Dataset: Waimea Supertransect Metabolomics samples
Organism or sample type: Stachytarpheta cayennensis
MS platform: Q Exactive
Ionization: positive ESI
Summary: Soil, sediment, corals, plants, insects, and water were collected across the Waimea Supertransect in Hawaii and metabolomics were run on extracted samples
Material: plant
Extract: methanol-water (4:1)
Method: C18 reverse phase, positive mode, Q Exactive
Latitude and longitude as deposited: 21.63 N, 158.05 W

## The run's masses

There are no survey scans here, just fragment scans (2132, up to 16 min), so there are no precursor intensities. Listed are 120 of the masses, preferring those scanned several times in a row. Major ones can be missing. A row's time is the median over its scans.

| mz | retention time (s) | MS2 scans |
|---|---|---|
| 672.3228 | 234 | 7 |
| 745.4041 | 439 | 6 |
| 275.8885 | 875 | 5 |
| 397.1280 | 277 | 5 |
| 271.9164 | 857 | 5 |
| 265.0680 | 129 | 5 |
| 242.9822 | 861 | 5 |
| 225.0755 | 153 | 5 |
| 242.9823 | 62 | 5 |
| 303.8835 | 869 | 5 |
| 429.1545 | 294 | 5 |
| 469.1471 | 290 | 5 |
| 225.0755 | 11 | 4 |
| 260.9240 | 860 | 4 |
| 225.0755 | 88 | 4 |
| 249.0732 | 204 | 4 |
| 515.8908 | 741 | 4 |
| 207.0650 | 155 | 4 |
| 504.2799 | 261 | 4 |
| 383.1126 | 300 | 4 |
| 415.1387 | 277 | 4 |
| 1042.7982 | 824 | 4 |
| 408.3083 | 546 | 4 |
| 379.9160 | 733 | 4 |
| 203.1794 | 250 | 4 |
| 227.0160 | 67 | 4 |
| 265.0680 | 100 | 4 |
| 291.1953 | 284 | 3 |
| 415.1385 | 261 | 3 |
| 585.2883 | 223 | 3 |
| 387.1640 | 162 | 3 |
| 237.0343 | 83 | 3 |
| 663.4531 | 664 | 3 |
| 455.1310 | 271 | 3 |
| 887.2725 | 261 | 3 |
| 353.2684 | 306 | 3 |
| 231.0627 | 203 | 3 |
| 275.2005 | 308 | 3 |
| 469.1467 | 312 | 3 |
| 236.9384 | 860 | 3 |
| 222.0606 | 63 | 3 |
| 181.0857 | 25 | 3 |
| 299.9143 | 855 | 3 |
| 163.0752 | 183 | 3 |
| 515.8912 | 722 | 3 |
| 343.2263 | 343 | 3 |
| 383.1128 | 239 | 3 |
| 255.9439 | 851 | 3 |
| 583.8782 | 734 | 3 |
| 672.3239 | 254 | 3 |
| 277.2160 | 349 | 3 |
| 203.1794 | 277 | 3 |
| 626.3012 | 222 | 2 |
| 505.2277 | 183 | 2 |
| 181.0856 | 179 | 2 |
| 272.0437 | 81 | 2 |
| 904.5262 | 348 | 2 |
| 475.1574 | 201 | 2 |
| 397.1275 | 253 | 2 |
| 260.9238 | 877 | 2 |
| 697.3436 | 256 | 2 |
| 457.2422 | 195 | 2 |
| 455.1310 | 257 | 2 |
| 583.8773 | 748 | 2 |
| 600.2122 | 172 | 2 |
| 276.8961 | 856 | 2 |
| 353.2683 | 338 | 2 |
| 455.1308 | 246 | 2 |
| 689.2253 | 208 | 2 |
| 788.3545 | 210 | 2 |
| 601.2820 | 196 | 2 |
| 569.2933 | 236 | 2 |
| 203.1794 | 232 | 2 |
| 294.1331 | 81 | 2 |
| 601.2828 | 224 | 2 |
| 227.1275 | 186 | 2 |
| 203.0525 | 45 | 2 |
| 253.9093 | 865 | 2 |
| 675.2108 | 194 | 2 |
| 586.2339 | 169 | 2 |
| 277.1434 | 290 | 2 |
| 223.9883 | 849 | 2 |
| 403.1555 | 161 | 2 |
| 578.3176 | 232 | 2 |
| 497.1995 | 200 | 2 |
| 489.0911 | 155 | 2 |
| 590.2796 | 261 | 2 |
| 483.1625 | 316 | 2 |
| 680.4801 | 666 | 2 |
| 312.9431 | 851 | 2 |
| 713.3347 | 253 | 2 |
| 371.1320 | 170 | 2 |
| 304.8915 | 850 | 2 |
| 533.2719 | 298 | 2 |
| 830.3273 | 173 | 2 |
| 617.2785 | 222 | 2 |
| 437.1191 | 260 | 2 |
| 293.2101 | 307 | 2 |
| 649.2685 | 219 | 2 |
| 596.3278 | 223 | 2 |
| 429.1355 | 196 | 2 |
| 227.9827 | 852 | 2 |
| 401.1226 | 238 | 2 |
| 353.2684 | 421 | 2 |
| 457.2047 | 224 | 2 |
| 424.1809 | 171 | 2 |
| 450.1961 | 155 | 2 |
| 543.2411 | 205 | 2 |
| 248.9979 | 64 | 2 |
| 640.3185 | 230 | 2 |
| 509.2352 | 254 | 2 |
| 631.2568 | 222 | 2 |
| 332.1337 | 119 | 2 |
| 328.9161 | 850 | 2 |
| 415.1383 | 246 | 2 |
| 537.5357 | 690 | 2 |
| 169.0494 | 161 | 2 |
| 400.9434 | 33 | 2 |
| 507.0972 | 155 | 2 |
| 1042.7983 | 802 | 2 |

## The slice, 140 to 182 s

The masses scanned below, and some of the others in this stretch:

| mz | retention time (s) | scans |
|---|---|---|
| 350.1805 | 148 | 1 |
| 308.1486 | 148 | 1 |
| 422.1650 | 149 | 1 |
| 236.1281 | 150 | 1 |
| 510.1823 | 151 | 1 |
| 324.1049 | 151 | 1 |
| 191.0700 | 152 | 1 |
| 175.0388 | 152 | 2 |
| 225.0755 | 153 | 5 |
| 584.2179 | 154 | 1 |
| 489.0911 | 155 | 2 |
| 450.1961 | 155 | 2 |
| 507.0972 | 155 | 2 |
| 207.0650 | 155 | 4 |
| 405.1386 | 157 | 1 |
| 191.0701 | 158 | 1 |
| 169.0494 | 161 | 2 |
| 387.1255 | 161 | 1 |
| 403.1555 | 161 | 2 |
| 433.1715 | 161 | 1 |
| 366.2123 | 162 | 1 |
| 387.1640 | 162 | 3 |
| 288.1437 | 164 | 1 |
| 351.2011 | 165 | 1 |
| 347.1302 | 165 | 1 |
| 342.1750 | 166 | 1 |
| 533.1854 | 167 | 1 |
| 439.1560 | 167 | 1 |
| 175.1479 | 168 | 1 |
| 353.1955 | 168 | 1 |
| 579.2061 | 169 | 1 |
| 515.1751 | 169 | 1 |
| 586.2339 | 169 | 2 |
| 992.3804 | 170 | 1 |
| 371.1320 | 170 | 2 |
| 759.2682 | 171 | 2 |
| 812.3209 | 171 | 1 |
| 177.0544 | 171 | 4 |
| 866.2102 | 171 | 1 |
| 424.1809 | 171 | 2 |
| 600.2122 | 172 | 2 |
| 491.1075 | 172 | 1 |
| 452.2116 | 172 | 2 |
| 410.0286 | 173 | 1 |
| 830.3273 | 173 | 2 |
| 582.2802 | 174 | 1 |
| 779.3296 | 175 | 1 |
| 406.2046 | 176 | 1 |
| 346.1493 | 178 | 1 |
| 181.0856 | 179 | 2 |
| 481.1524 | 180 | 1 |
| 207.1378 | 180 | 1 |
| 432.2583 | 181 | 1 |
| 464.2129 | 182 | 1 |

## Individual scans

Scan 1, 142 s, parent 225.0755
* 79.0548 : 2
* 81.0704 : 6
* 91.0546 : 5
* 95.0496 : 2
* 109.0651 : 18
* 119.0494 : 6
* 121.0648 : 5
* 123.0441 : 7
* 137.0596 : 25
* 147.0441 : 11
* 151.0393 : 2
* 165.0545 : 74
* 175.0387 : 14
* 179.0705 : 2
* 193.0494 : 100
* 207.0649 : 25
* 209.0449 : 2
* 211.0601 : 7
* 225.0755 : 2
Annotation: Composition C11H13O5+; not identified further. Estimated probability 1.00.
Peaks:
- 225.0755 C11H13O5+ (precursor)
- 211.0601 C10H11O5+ (CH2 lost)
- 207.0649 C11H11O4+ (H2O lost)
- 193.0494 C10H9O4+ (CH4O lost)
- 175.0387 C10H7O3+
- 165.0545 C9H9O3+ (C2H4O2 lost)
- 147.0441 C9H7O2+ (C2H6O3 lost)
- 137.0596 C8H9O2+ (C3H4O3 lost)
- 123.0441 C7H7O2+
- 121.0648 C8H9O+
- 119.0494 C8H7O+
- 109.0651 C7H9O+
- 91.0546 C7H7+
- 81.0704 C6H9+

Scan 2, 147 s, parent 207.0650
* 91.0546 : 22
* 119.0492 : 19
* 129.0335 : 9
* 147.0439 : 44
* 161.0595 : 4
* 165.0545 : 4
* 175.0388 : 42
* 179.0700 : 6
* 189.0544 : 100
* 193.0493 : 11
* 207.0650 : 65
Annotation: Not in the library, but it fragments like 5-(3,4-Dihydroxybenzyl)-4,5-dihydrofuran-2(3H)-one (O=C1CCC(Cc2ccc(O)c(O)c2)O1) offset by -2.0157 = -H2. (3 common, 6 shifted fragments) That gives C11H10O4 ([M+H]+). The formula is firmer than the structure.
Peaks:
- 207.0650 C11H11O4+ (precursor)
- 189.0544 C11H9O3+ (H2O lost)
- 179.0700 C10H11O3+ (CO lost)
- 175.0388 C10H7O3+ (CH4O lost)
- 161.0595 C10H9O2+ (CH2O2 lost)
- 147.0439 C9H7O2+ (C2H4O2 lost)
- 119.0492 C8H7O+ (C3H4O3 lost)

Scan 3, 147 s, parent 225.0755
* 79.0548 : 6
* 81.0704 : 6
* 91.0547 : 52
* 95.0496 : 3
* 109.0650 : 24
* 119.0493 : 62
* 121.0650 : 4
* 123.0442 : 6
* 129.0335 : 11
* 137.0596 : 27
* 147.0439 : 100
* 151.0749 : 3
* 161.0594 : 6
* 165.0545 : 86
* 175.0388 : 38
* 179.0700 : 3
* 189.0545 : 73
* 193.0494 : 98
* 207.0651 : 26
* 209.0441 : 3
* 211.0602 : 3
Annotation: Composition C11H13O5+; not identified further. Estimated probability 1.00. Likely class: Prenol lipids.
Peaks:
- 207.0651 C11H11O4+ (H2O lost)
- 193.0494 C10H9O4+ (CH4O lost)
- 189.0545 C11H9O3+ (2 H2O lost)
- 175.0388 C10H7O3+
- 165.0545 C9H9O3+ (C2H4O2 lost)
- 161.0594 C10H9O2+ (CH2O2 + H2O lost)
- 147.0439 C9H7O2+ (C2H6O3 lost)
- 137.0596 C8H9O2+ (C3H4O3 lost)
- 129.0335 C9H5O+
- 123.0442 C7H7O2+
- 121.0650 C8H9O+
- 119.0493 C8H7O+
- 109.0650 C7H9O+
- 91.0547 C7H7+
- 81.0704 C6H9+
- 79.0548 C6H7+

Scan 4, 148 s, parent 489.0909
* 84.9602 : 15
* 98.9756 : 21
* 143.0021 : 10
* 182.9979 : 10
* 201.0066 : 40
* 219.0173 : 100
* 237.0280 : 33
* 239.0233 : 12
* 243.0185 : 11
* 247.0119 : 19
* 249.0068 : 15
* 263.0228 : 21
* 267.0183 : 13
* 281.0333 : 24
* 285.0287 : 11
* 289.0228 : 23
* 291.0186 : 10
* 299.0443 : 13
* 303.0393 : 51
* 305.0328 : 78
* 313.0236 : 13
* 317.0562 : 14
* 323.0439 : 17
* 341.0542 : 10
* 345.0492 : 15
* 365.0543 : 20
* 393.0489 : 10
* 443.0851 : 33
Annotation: Likely metal adduct ion. Estimated probability 0.58.

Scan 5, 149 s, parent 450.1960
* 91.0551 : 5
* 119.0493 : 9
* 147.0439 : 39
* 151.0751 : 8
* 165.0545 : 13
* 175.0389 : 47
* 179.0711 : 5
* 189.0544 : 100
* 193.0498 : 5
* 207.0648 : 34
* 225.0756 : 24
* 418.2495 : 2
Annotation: C19H32NO11+; most likely C19H28O11 as [M+NH4]+. No structure assigned. Estimated probability 0.99.
Possible structures for C19H28O11 [M+NH4]+ (probability):
- CCOC1C=C(CO)C2C(OC3OC(CO)C(O)C(O)C3O)OC=C(C(=O)OC)C12 0.50
- CCOC1C=C(C)C2C(OC3OC(CO)C(O)C(O)C3O)OC=C(C(=O)OC)C12O 0.14
- CC=C1C(OC2OC(CO)C(O)C(O)C2O)OC=C(C(=O)OC)C1CC(=O)OCC 0.06
- not listed 0.30
Peaks:
- 225.0756 C11H13O5+
- 207.0648 C11H11O4+
- 193.0498 C10H9O4+
- 189.0544 C11H9O3+
- 179.0711 C10H11O3+
- 175.0389 C10H7O3+
- 165.0545 C9H9O3+
- 151.0751 C9H11O2+
- 147.0439 C9H7O2+
- 119.0493 C8H7O+
- 91.0551 C7H7+

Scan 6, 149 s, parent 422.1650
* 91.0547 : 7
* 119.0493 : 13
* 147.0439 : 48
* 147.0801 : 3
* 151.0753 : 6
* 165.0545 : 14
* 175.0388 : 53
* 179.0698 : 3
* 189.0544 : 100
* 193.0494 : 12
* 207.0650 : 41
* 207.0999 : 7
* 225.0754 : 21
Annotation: [M+NH4]+ of C17H24O11; a weak lead is gardenoside, COC(=O)C1=COC(OC2OC(CO)C(O)C(O)C2O)C2C1C=CC2(O)CO or something close to it. Estimated probability 0.57. Likely class: Prenol lipids.
Peaks:
- 225.0754 C11H13O5+
- 207.0650 C11H11O4+
- 193.0494 C10H9O4+
- 189.0544 C11H9O3+
- 175.0388 C10H7O3+
- 165.0545 C9H9O3+
- 151.0753 C9H11O2+
- 147.0439 C9H7O2+
- 119.0493 C8H7O+
- 91.0547 C7H7+

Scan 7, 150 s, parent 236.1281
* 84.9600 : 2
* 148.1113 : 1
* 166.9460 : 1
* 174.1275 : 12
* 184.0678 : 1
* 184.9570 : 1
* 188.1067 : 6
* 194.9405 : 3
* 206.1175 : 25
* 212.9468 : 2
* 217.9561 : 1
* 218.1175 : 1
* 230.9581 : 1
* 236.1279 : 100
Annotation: C13H18NO3+; most likely C13H17NO3 as [M+H]+. No structure assigned. Estimated probability 0.86.
Peaks:
- 236.1279 C13H18NO3+ (precursor)
- 218.1175 C13H16NO2+ (H2O lost)
- 206.1175 C12H16NO2+ (CH2O lost)
- 188.1067 C12H14NO+ (CH4O2 lost)
- 174.1275 C12H16N+ (CH2O3 lost)

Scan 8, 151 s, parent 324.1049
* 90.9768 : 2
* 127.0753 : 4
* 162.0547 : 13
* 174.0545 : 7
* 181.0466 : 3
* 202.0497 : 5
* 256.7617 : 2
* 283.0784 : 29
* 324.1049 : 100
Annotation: Fragments with one fitting formula: 127.0753 C7H11O2+. Tentative formulas, best first: C13H19NNaO7+ 0.44. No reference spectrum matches.

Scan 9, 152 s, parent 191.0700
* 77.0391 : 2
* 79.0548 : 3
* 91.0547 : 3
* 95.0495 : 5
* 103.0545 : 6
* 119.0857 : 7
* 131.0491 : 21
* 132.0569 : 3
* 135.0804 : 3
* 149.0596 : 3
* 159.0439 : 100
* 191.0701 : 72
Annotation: Level 3: related to the [M+H-H2O]+ ion of Sinapyl alcohol, COc1cc(C=CCO)cc(OC)c1O, with -H2 (-2.0157 Da). 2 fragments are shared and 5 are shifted. Ion formula C11H11O3+. The formula is firmer than the structure.
Peaks:
- 191.0701 C11H11O3+ (precursor)
- 159.0439 C10H7O2+ (CH4O lost)
- 149.0596 C9H9O2+ (C2H2O lost)
- 135.0804 C9H11O+ (C2O2 lost)
- 131.0491 C9H7O+ (C2H4O2 lost)
- 119.0857 C9H11+ (C2O3 lost)
- 103.0545 C8H7+ (C3H4O3 lost)
- 95.0495 C6H7O+ (C5H4O2 lost)
- 91.0547 C7H7+
- 79.0548 C6H7+
- 77.0391 C6H5+

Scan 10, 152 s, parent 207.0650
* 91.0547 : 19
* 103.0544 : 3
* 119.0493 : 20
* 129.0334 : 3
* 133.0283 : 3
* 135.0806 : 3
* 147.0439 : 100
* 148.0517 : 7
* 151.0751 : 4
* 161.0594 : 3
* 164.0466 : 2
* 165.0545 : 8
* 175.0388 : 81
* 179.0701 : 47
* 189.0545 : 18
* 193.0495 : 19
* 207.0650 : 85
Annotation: Composition C11H11O4+; not identified further. Estimated probability 1.00.
Peaks:
- 207.0650 C11H11O4+ (precursor)
- 193.0495 C10H9O4+ (CH2 lost)
- 189.0545 C11H9O3+ (H2O lost)
- 179.0701 C10H11O3+ (CO lost)
- 175.0388 C10H7O3+ (CH4O lost)
- 165.0545 C9H9O3+ (C2H2O lost)
- 147.0439 C9H7O2+ (C2H4O2 lost)
- 119.0493 C8H7O+ (C3H4O3 lost)
- 91.0547 C7H7+

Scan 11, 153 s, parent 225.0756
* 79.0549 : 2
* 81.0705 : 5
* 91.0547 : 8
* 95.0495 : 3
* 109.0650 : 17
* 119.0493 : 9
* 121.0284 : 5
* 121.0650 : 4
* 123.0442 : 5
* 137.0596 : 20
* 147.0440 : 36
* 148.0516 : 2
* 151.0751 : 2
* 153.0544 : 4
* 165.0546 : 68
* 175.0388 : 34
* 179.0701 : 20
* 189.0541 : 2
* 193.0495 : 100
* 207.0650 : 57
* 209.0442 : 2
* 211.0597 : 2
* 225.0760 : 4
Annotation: Composition C11H13O5+; not identified further. Estimated probability 1.00.
Peaks:
- 225.0760 C11H13O5+ (precursor)
- 207.0650 C11H11O4+ (H2O lost)
- 193.0495 C10H9O4+ (CH4O lost)
- 179.0701 C10H11O3+ (CH2O2 lost)
- 175.0388 C10H7O3+
- 165.0546 C9H9O3+ (C2H4O2 lost)
- 147.0440 C9H7O2+ (C2H6O3 lost)
- 137.0596 C8H9O2+ (C3H4O3 lost)
- 123.0442 C7H7O2+
- 121.0284 C7H5O2+
- 119.0493 C8H7O+
- 109.0650 C7H9O+
- 91.0547 C7H7+
- 81.0705 C6H9+

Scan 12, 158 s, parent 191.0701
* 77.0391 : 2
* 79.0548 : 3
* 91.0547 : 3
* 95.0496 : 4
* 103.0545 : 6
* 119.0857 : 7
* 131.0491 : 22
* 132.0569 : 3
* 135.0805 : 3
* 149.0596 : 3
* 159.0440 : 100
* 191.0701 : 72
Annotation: Level 3: related to the [M+H-H2O]+ ion of Sinapyl alcohol, COc1cc(C=CCO)cc(OC)c1O, with -H2 (-2.0157 Da). 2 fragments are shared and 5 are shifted. Ion formula C11H11O3+. The link is tentative.
Peaks:
- 191.0701 C11H11O3+ (precursor)
- 159.0440 C10H7O2+ (CH4O lost)
- 149.0596 C9H9O2+ (C2H2O lost)
- 135.0805 C9H11O+ (C2O2 lost)
- 131.0491 C9H7O+ (C2H4O2 lost)
- 119.0857 C9H11+ (C2O3 lost)
- 103.0545 C8H7+ (C3H4O3 lost)
- 95.0496 C6H7O+ (C5H4O2 lost)
- 91.0547 C7H7+
- 79.0548 C6H7+
- 77.0391 C6H5+

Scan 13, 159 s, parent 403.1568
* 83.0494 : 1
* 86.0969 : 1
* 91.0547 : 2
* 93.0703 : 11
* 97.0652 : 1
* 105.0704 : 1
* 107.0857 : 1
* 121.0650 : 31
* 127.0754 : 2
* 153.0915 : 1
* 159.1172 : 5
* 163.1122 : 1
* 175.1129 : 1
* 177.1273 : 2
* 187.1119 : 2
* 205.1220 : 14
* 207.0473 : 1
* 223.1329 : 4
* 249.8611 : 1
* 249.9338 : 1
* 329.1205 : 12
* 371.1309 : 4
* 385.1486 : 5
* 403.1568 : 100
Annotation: Ion formula probably C16H28NaO10+. This scan alone may not settle the call. Estimated probability 0.72.
Peaks:
- 403.1568 C16H28NaO10+ (precursor)
- 385.1486 C16H26NaO9+ (H2O lost)
- 371.1309 C15H24NaO9+ (CH4O lost)
- 329.1205 C13H22NaO8+ (C3H6O2 lost)
- 223.1329 C13H19O3+
- 205.1220 C13H17O2+
- 187.1119 C13H15O+
- 177.1273 C12H17O+
- 159.1172 C12H15+
- 127.0754 C7H11O2+
- 121.0650 C8H9O+
- 107.0857 C8H11+
- 93.0703 C7H9+
- 91.0547 C7H7+
- 83.0494 C5H7O+

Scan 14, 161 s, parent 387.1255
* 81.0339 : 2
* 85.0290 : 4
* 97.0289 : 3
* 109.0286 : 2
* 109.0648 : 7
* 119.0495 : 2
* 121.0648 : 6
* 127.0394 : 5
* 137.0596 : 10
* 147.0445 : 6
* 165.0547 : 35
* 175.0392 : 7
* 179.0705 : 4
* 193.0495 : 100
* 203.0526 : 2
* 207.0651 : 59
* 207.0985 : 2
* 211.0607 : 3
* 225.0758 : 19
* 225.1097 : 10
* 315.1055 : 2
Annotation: Fragments with one fitting formula: 127.0394 C6H7O3+, 121.0648 C8H9O+, 109.0648 C7H9O+. Tentative formulas, best first: C15H24NaO10+ 0.46; C21H23O5S+ 0.44. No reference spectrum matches.

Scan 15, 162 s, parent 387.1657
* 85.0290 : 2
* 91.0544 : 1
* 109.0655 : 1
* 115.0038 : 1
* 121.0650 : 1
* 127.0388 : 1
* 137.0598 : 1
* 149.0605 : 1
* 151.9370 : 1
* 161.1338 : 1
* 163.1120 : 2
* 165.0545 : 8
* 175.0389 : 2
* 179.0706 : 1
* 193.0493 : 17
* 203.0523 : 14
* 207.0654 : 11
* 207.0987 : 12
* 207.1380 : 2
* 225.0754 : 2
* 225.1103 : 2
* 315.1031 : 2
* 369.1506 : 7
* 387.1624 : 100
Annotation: Fragments with one fitting formula: 163.1120 C11H15O+, 121.0650 C8H9O+, 91.0544 C7H7+, 85.0290 C4H5O2+. No confident formula. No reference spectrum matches.

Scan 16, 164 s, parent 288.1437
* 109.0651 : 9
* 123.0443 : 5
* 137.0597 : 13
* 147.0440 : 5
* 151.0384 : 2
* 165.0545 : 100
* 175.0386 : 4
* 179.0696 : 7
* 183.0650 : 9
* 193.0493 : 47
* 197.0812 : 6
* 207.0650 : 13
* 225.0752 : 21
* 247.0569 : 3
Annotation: C13H22NO6+; most likely C13H18O6 as [M+NH4]+. No structure assigned. Some main peaks are unassigned, so the spectrum may be mixed.

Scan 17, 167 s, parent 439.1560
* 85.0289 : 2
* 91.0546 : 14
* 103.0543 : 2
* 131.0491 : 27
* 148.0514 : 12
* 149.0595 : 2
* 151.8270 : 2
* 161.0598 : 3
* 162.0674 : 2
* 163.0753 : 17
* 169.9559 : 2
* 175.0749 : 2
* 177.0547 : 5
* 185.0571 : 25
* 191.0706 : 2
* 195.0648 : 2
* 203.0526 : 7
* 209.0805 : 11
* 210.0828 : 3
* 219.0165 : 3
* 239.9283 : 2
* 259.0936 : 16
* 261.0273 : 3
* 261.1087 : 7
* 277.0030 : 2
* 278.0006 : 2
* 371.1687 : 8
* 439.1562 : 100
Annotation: Mass differences fit C6H12O6 to 259.0936. Fragments with one fitting formula: 103.0543 C8H7+, 91.0546 C7H7+, 85.0289 C4H5O2+. Often a marker: 91.0546 (benzyl or tropylium); isomers are possible. No confident formula. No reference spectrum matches.

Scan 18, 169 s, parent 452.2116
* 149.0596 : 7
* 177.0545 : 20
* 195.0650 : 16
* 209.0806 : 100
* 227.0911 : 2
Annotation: [M+NH4]+ of C19H30O11; a weak lead is 7-O-Ethylmorroniside, CCOC1CC2C(C(=O)OC)=COC(OC3OC(CO)C(O)C(O)C3O)C2C(C)O1 or something close to it. Estimated probability 0.51. Likely class: Prenol lipids.
Possible structures for C19H30O11 [M+NH4]+ (probability):
- 7-O-Ethylmorroniside, CCOC1CC2C(C(=O)OC)=COC(OC3OC(CO)C(O)C(O)C3O)C2C(C)O1 0.36
- Secologanin dimethyl acetal, C=CC1C(OC2OC(CO)C(O)C(O)C2O)OC=C(C(=O)OC)C1CC(OC)OC 0.04
- CCOC1CC(C)(O)C2C(OC3OC(CO)C(O)C(O)C3O)OC=C(C(=O)OC)C12 (in silico) 0.04
- CCOC1(C)CC(O)C2C(C(=O)OC)=COC(OC3OC(CO)C(O)C(O)C3O)C21 (in silico) 0.03
- not listed 0.53
Peaks:
- 209.0806 C11H13O4+
- 195.0650 C10H11O4+
- 177.0545 C10H9O3+
- 149.0596 C9H9O2+

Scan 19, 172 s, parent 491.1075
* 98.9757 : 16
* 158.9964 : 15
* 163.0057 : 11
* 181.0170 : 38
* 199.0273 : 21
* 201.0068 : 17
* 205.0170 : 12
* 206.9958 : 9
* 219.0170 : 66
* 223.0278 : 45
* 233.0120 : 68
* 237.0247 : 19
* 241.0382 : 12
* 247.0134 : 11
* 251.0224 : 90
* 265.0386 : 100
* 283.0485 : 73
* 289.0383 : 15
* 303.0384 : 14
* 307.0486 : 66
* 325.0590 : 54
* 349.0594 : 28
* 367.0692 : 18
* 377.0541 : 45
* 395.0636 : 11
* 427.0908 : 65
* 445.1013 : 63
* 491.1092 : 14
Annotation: Likely metal adduct ion. Estimated probability 0.52.

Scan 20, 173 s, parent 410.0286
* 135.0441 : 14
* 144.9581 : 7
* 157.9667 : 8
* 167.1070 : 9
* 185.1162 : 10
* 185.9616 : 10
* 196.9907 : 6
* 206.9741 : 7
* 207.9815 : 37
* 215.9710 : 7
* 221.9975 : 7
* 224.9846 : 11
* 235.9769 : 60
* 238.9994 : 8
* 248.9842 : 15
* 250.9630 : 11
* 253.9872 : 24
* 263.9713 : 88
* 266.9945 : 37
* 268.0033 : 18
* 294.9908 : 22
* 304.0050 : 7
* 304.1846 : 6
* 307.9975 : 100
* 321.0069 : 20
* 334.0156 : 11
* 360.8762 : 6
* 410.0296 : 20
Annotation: Mass differences fit C6H10O4 to 263.9713. Tentative formulas, best first: C15H12N3O9S+ 0.84. The first would be C15H11N3O9S as [M+H]+. Assuming C15H12N3O9S+: peaks explained: 321.0069 C14H9O7S+, 307.9975 C11H6N3O6S+, 294.9908 C12H7O7S+, 268.0033 C9H6N3O5S+, 196.9907 C8H5O4S+, 135.0441 C8H7O2+. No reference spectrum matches.

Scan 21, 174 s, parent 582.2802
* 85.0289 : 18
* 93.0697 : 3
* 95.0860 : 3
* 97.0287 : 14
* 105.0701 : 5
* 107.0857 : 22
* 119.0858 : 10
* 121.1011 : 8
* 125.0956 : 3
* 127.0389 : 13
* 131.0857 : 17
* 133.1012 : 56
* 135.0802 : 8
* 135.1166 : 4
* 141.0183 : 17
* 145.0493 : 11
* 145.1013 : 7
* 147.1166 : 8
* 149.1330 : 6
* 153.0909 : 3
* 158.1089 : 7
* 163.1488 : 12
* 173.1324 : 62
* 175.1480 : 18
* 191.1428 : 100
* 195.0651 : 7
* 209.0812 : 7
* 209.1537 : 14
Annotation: Fragments with one fitting formula: 173.1324 C13H17+, 163.1488 C12H19+, 149.1330 C11H17+, 147.1166 C11H15+, 145.1013 C11H13+, 141.0183 C6H5O4+, 135.0802 C9H11O+, 133.1012 C10H13+, 131.0857 C10H11+, 127.0389 C6H7O3+, 121.1011 C9H13+, 119.0858 C9H11+, 107.0857 C8H11+, 105.0701 C8H9+, 97.0287 C5H5O2+, 85.0289 C4H5O2+. Tentative formulas, best first: C31H40N3O8+ 0.26. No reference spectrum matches.

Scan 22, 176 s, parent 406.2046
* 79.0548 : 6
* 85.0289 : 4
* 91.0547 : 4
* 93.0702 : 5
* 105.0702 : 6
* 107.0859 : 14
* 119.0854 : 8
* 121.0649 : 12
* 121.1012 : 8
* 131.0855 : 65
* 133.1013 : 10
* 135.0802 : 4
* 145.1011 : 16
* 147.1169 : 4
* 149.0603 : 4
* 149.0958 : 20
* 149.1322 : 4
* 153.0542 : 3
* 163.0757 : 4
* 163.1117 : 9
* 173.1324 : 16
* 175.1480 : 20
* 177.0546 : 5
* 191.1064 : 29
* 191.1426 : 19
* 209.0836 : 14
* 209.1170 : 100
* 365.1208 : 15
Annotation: Tentative formulas, best first: C22H32NO4S+ 0.54; C16H33NNaO9+ 0.11. The first would be C22H31NO4S as [M+H]+. Assuming C22H32NO4S+: fragments: 209.1170 C12H17O3+, 191.1426 C13H19O+, 191.1064 C12H15O2+, 177.0546 C10H9O3+, 175.1480 C13H19+, 173.1324 C13H17+, 163.1117 C11H15O+, 163.0757 C10H11O2+, 149.0958 C10H13O+, 145.1011 C11H13+, 133.1013 C10H13+, 131.0855 C10H11+, 121.1012 C9H13+, 121.0649 C8H9O+, 119.0854 C9H11+, 107.0859 C8H11+, 105.0702 C8H9+, 93.0702 C7H9+, 91.0547 C7H7+, 79.0548 C6H7+. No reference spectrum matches.

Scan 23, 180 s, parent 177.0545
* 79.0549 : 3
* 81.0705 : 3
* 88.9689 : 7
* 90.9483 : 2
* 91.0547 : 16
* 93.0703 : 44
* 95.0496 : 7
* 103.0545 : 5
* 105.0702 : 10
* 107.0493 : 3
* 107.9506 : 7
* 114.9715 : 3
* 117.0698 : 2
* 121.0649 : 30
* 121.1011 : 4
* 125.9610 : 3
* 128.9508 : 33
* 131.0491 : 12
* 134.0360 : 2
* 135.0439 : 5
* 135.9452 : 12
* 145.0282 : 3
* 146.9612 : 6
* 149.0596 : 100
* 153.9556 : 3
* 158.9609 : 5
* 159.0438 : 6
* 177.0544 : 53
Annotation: Ion formula probably C10H9O3+. Estimated probability 0.72.
Peaks:
- 177.0544 C10H9O3+ (precursor)
- 159.0438 C10H7O2+ (H2O lost)
- 149.0596 C9H9O2+ (CO lost)
- 135.0439 C8H7O2+ (C2H2O lost)
- 131.0491 C9H7O+ (CH2O2 lost)
- 121.0649 C8H9O+ (C2O2 lost)
- 105.0702 C8H9+ (C2O3 lost)
- 103.0545 C8H7+ (C2H2O3 lost)
- 95.0496 C6H7O+ (C4H2O2 lost)
- 93.0703 C7H9+ (C3O3 lost)
- 91.0547 C7H7+ (C3H2O3 lost)

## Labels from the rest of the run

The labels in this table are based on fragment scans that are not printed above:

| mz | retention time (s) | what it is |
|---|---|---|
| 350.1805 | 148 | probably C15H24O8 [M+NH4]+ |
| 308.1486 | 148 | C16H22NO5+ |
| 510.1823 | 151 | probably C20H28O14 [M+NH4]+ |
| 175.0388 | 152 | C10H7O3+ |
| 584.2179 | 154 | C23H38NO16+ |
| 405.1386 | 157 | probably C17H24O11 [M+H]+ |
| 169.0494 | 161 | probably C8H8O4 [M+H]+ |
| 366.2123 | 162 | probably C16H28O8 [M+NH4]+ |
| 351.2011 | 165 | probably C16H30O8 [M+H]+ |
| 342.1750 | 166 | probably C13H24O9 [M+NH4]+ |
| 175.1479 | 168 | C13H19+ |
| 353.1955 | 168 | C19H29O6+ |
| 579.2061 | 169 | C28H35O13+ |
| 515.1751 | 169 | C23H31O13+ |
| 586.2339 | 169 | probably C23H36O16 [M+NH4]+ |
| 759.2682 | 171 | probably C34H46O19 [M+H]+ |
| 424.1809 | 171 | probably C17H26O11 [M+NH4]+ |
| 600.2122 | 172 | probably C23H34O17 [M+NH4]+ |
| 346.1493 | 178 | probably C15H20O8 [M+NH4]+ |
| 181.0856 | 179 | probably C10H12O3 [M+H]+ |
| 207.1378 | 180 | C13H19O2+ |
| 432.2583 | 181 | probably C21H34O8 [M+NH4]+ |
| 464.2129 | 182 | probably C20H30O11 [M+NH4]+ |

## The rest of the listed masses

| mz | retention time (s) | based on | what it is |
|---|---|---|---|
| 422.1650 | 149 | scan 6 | tentatively gardenoside or an isomer, C17H24O11 [M+NH4]+ |
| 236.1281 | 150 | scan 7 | probably C13H17NO3 [M+H]+ |
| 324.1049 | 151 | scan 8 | no label |
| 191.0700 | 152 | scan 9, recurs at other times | C11H11O3+ (perhaps background, or a peak's tail) |
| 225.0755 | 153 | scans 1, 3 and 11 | C11H13O5+ |
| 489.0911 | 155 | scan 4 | probably a metal adduct ion |
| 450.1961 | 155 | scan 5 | probably C19H28O11 [M+NH4]+ |
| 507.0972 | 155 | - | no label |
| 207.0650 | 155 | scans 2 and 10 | probably C11H10O4 [M+H]+ |
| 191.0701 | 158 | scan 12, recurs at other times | C11H11O3+ (perhaps background, or a peak's tail) |
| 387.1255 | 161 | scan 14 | no label |
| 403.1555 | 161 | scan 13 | tentatively C16H28NaO10+ |
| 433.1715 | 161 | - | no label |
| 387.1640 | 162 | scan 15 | no label |
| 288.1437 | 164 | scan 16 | probably C13H18O6 [M+NH4]+ (the spectrum may be mixed) |
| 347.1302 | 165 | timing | probably [M+Na]+ of the molecule that gives 342.1750 (C13H24O9) |
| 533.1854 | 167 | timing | probably [M+H-2H2O]+ of the molecule that gives 586.2339 (C23H36O16) |
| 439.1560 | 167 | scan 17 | no label |
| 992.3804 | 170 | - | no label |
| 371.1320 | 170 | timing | probably [M+H-2H2O]+ of the molecule that gives 424.1809 (C17H26O11) |
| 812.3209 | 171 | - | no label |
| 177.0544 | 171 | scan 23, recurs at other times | tentatively C10H9O3+ (perhaps background, or a peak's tail) |
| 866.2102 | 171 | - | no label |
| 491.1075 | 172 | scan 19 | probably a metal adduct ion |
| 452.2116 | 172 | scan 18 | tentatively 7-O-Ethylmorroniside or an isomer, C19H30O11 [M+NH4]+ |
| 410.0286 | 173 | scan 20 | no label |
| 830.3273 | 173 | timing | probably [2M+NH4]+ of the molecule that gives 424.1809 (C17H26O11) |
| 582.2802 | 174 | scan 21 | no label |
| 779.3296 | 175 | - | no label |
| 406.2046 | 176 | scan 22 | no label |
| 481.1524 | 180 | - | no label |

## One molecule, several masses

- At 166 s, 2 masses probably come from one molecule, C13H24O9: 342.1750 [M+NH4]+ and 347.1302 [M+Na]+.
- At 169 s, 2 masses probably come from one molecule, C23H36O16: 586.2339 [M+NH4]+ and 533.1854 [M+H-2H2O]+.
- At 171 s, 3 masses probably come from one molecule, C17H26O11: 424.1809 [M+NH4]+, 371.1320 [M+H-2H2O]+ and 830.3273 [2M+NH4]+.